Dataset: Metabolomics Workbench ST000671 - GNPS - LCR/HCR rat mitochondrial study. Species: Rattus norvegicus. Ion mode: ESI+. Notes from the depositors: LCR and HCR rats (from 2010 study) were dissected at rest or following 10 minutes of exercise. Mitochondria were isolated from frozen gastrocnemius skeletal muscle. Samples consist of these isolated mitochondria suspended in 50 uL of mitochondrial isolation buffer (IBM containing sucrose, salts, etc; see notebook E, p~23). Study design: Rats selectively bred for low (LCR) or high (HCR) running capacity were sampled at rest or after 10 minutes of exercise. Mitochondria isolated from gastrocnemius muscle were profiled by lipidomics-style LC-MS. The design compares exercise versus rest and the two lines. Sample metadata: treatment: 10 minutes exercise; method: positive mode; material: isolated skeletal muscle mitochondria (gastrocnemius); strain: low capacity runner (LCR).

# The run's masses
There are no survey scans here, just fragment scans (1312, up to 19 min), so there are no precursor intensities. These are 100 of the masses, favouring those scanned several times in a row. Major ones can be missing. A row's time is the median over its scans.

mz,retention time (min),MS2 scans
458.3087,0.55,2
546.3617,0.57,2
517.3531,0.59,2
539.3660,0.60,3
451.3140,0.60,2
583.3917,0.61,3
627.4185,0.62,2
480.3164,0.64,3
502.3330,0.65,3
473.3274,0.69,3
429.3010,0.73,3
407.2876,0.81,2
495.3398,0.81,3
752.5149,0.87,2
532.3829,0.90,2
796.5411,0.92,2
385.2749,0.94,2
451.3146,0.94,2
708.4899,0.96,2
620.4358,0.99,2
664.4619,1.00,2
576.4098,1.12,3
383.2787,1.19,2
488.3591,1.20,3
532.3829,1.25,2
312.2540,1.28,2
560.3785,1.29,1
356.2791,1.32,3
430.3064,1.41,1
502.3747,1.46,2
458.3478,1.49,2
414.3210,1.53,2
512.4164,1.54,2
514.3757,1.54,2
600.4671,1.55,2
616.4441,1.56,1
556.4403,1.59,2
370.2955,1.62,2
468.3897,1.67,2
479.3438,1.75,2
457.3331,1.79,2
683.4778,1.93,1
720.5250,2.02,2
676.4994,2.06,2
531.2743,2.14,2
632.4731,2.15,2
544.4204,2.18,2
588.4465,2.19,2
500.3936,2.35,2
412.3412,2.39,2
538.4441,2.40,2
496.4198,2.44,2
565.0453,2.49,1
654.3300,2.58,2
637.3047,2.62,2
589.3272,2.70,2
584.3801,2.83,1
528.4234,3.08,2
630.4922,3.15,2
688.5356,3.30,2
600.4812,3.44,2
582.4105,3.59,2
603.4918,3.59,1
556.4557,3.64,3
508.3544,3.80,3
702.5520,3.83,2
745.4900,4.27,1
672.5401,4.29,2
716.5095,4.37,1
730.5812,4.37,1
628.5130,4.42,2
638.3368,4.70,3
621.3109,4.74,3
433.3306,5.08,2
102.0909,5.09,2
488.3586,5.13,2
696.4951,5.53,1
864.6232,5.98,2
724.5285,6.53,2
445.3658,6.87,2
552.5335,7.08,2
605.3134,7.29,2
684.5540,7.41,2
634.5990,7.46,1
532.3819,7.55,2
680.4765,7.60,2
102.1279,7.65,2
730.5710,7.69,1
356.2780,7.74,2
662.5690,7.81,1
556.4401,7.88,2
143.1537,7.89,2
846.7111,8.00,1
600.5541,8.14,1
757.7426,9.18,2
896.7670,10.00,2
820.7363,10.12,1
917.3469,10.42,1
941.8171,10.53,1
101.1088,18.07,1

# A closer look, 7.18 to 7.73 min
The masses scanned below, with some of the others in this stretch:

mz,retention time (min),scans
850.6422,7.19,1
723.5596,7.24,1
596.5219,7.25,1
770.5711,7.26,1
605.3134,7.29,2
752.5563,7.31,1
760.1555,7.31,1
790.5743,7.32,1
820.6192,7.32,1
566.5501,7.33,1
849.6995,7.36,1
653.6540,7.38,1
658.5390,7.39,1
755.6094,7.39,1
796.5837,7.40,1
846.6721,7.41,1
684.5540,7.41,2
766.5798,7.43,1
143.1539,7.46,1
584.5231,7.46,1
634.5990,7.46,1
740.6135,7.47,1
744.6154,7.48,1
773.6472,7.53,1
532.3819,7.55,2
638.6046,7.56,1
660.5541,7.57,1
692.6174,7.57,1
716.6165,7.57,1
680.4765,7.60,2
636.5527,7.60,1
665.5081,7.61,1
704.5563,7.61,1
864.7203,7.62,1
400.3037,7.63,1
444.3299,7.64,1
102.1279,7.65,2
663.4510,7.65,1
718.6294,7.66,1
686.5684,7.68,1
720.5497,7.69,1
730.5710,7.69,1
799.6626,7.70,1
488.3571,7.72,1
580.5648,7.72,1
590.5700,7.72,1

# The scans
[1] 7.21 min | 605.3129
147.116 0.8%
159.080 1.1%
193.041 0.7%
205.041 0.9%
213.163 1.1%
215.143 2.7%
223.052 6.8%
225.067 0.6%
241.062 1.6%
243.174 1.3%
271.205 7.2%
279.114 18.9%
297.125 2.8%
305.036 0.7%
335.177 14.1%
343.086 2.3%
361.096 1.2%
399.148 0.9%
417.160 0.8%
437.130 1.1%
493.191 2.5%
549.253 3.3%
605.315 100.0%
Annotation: Neutral formula C33H50O6P2 ([M+H]+); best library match Bis (2,4-di-tert-butylphenyl) pentaerythritol diphosphite, SMILES CC(C)(C)c1ccc(OP2OCC3(CO2)COP(Oc2ccc(C(C)(C)C)cc2C(C)(C)C)OC3)c(C(C)(C)C)c1.
Peak assignments: 159.080 C11H11O+ | 213.163 C16H21+ | 215.143 C15H19O+ | 223.052 C11H12O3P+ | 243.174 C17H23O+ | 271.205 C19H27O+ | 605.315 precursor

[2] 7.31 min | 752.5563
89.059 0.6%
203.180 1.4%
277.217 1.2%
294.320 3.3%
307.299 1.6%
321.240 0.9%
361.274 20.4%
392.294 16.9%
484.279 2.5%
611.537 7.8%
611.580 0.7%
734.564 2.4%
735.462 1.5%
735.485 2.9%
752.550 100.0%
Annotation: Tentative: PE O-38:5 (C43H78NO7P, [M+H]+). Only the total of carbons and double bonds is known.
Peak assignments: 203.180 C15H23+ | 361.274 C23H37O3+ | 611.537 C41H71O3+

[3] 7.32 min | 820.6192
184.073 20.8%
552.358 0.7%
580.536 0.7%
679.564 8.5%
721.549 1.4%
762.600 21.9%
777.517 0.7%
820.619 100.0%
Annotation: [M+H]+ of PC O-40:6, C48H86NO7P (rule-based lipid annotation). Only the total of carbons and double bonds is known.
Peak assignments: 184.073 C5H15NO4P+ | 721.549 C43H78O6P+ loss of C5H9NO | 820.619 precursor

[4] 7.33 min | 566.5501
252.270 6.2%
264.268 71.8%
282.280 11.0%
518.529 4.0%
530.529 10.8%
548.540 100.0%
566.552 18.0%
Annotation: ceramide; Cer 18:1;O2/18:0; C36H71NO3; [M+H]+.
Peak assignments: 252.270 C17H34N+ | 264.268 C18H34N+ | 282.280 C18H36NO+ | 518.529 C35H68NO+ loss of CH4O2 | 530.529 C36H68NO+ loss of 2 H2O | 548.540 C36H70NO2+ loss of H2O | 566.552 precursor

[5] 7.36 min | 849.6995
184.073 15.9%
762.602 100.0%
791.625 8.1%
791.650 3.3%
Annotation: Ion formula C47H98N2O8P+; adduct and structure open.
Peak assignments: 184.073 C5H15NO4P+ | 762.602 C42H85NO8P+ loss of C5H13N | 791.625 C43H88N2O8P+ loss of C4H10

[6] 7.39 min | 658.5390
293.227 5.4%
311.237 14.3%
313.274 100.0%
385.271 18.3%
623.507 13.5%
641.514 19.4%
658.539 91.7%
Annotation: Lipid: DG 16:0_22:6 (C41H68O5, [M+NH4]+). Chain lengths come from the fragments; sn-positions and double-bond positions are open.
Peak assignments: 293.227 C22H29+ | 311.237 C22H31O+ | 313.274 C19H37O3+ | 623.507 C41H67O4+ loss of H2O + NH3 | 641.514 C41H69O5+ loss of NH3 | 658.539 precursor

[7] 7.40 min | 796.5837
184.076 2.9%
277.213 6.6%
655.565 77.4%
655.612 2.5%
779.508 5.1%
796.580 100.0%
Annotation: phosphatidylethanolamine; PE 40:4; C45H82NO8P; [M+H]+.
Peak assignments: 655.565 C43H75O4+ | 796.580 precursor

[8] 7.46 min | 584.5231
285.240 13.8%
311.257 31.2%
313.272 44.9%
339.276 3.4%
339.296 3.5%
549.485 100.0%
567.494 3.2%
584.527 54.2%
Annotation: [M+NH4]+ of DG 16:0_16:1, C35H66O5 (rule-based lipid annotation). Chain lengths come from the fragments; sn-positions and double-bond positions are open.
Peak assignments: 311.257 C19H35O3+ | 549.485 C35H65O4+ loss of H2O + NH3 | 584.527 precursor

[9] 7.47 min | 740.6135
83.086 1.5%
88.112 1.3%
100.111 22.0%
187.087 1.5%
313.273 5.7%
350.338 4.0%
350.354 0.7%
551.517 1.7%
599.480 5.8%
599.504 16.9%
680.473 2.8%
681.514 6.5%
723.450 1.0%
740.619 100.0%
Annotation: By mass alone: 100.111 C6H14N+, 88.112 C5H14N+, 83.086 C6H11+. Formula: undetermined. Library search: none.

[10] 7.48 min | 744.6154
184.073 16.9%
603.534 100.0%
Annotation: Candidate ion formulas, none certain: C46H82NO6+, score 0.28. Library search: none.

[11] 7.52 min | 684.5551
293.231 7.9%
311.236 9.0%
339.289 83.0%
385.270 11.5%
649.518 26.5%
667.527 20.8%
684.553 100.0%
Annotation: C43H74NO5+; most likely C43H70O5 as [M+NH4]+. No structure assigned. Class: Glycerolipids.
Peak assignments: 293.231 C15H33O5+ | 311.236 C22H31O+ | 339.289 C21H39O3+ | 649.518 C43H69O4+ loss of H2O + NH3 | 667.527 C43H71O5+ loss of NH3 | 684.553 precursor

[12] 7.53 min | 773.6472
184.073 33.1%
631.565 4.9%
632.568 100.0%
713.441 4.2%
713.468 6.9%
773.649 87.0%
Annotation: Lipid SM 39:1;O2 (C44H89N2O6P, [M+H]+); chains and positions are not fixed.
Peak assignments: 184.073 C5H15NO4P+ | 773.649 precursor

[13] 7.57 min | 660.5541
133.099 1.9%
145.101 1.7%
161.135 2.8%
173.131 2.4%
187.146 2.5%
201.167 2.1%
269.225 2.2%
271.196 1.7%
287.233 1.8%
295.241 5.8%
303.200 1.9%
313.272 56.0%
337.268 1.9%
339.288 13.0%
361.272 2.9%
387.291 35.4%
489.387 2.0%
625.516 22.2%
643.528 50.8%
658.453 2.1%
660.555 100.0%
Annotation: Level 3: DG 16:0_22:5 | C41H70O5 | [M+NH4]+.
Peak assignments: 295.241 C22H31+ | 313.272 C19H37O3+ | 339.288 C21H39O3+ | 361.272 C23H37O3+ | 387.291 C25H39O3+ | 625.516 C41H69O4+ loss of H2O + NH3 | 643.528 C41H71O5+ loss of NH3 | 660.555 precursor

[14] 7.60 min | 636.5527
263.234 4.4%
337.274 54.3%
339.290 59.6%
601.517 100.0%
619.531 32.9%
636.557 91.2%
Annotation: DG 18:1_18:2, C39H70O5, [M+NH4]+; diacylglycerol by its class-specific fragments.
Peak assignments: 337.274 C21H37O3+ | 339.290 C21H39O3+ | 601.517 C39H69O4+ loss of H2O + NH3 | 619.531 C39H71O5+ loss of NH3 | 636.557 precursor

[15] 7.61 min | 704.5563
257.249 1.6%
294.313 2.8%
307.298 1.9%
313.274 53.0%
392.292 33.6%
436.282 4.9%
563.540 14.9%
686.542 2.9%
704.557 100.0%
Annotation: C39H79NO7P+; most likely C39H78NO7P as [M+H]+. No structure assigned. Class: Glycerophospholipids.
Peak assignments: 313.274 C19H37O3+ | 392.292 C20H43NO4P+ | 436.282 C21H43NO6P+ | 563.540 C37H71O3+ | 704.557 precursor

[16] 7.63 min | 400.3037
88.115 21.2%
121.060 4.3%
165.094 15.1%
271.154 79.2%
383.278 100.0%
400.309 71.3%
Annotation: Ion formula C22H42NO5+; adduct and structure open.
Peak assignments: 271.154 C14H23O5+ | 383.278 C22H39O5+ loss of NH3 | 400.309 precursor
Ranked candidates for C22H38O5 [M+NH4]+: Triton X-45(n=4), CC(C)(C)CC(C)(C)c1ccc(OCCOCCOCCOCCO)cc1: 0.38 | other: 0.62

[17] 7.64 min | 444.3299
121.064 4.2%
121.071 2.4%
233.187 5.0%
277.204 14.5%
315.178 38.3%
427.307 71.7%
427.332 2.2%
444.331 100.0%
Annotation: [M+NH4]+ of C24H42O6; best candidate, uncertain: CC(C)(C)CC(C)(C)c1ccc(OCCOCCOCCOCCOCCO)cc1. Class: Benzene and substituted derivatives. This scan alone may not settle the call.
Peak assignments: 121.064 C8H9O+ | 427.307 C24H43O6+ loss of NH3 | 444.331 precursor
Ranked candidates for C24H42O6 [M+NH4]+: CC(C)(C)CC(C)(C)c1ccc(OCCOCCOCCOCCOCCO)cc1: 0.69 | CCCCCC(C)(C)c1ccc(OCCOCCOCCOCCOCCO)cc1: 0.03 | other: 0.28

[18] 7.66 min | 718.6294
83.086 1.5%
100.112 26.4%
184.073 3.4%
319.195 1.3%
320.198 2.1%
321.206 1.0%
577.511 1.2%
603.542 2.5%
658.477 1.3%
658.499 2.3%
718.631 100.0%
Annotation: By mass alone: 100.112 C6H14N+, 83.086 C6H11+. Candidate ion formulas, none certain: C45H84NO5+, score 0.19. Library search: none.

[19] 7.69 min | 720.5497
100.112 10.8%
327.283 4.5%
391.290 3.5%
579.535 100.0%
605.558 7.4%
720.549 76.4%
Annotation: [M+H]+ of PE 34:0, C39H78NO8P (rule-based lipid annotation). Only the total of carbons and double bonds is known.
Peak assignments: 100.112 C6H14N+ | 579.535 C37H71O4+ | 720.549 precursor

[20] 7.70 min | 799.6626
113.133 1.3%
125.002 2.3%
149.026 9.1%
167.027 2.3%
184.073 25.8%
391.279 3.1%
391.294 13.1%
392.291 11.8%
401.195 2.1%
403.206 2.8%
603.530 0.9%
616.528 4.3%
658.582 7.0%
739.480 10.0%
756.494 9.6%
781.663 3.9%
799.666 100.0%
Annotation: Likely the lipid SM 41:2;O2 (C46H91N2O6P, [M+H]+).
Peak assignments: 113.133 C8H17+ | 184.073 C5H15NO4P+ | 391.294 C23H39N2O3+ | 392.291 C20H43NO4P+ | 781.663 C46H90N2O5P+ loss of H2O | 799.666 precursor

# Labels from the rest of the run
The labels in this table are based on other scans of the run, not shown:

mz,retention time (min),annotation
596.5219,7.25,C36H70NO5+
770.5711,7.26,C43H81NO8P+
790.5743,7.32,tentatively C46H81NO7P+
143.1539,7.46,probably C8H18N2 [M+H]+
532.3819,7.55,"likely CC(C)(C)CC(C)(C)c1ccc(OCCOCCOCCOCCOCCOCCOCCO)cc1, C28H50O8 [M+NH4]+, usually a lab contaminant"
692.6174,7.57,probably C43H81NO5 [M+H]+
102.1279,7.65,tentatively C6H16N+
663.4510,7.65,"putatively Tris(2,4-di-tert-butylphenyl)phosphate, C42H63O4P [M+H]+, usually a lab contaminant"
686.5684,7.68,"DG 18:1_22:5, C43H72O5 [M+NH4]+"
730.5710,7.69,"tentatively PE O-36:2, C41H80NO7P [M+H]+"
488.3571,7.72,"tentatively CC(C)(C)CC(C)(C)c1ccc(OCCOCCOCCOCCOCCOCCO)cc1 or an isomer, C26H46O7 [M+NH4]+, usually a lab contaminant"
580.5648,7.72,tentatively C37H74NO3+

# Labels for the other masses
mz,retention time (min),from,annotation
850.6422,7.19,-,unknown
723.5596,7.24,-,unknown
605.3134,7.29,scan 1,"putatively Bis (2,4-di-tert-butylphenyl) pentaerythritol diphosphite, C33H50O6P2 [M+H]+, usually a lab contaminant"
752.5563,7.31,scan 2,"tentatively PE O-38:5 or an isomer, C43H78NO7P [M+H]+"
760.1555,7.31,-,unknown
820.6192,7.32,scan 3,"PC O-40:6, C48H86NO7P [M+H]+"
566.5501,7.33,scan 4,"Cer 18:1;O2/18:0, C36H71NO3 [M+H]+"
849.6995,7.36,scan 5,C47H98N2O8P+
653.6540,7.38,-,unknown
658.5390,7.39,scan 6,"DG 16:0_22:6, C41H68O5 [M+NH4]+"
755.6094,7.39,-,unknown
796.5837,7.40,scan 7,"PE 40:4, C45H82NO8P [M+H]+"
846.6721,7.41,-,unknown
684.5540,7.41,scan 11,probably C43H70O5 [M+NH4]+
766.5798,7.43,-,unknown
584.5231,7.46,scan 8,"DG 16:0_16:1, C35H66O5 [M+NH4]+"
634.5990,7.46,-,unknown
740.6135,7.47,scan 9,unknown
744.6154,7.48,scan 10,unknown
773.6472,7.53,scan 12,"SM 39:1;O2, C44H89N2O6P [M+H]+"
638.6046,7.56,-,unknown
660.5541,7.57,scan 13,"DG 16:0_22:5, C41H70O5 [M+NH4]+"
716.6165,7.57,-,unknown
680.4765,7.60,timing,"probably [M+NH4]+ of the molecule that gives 663.4510 (putatively Tris(2,4-di-tert-butylphenyl)phosphate), usually a lab contaminant"
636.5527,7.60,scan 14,"DG 18:1_18:2, C39H70O5 [M+NH4]+"
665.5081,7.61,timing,probably [M+Na]+ of the molecule that gives 660.5541 (DG 16:0_22:5)
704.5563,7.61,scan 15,probably C39H78NO7P [M+H]+
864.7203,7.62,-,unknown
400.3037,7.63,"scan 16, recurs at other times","C22H42NO5+ (perhaps background, or a peak's tail)"
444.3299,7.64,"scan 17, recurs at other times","tentatively CC(C)(C)CC(C)(C)c1ccc(OCCOCCOCCOCCOCCO)cc1, C24H42O6 [M+NH4]+, usually a lab contaminant (perhaps background, or a peak's tail)"
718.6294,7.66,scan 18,unknown
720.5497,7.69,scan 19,"PE 34:0, C39H78NO8P [M+H]+"
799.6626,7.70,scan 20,"likely SM 41:2;O2, C46H91N2O6P [M+H]+"
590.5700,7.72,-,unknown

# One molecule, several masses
- At 7.57 min, 2 masses probably come from one molecule, DG 16:0_22:5 (C41H70O5): 660.5541 [M+NH4]+ and 665.5081 [M+Na]+.
- At 7.65 min, 2 masses probably come from one molecule, putatively Tris(2,4-di-tert-butylphenyl)phosphate (C42H63O4P), usually a lab contaminant: 663.4510 [M+H]+ and 680.4765 [M+NH4]+.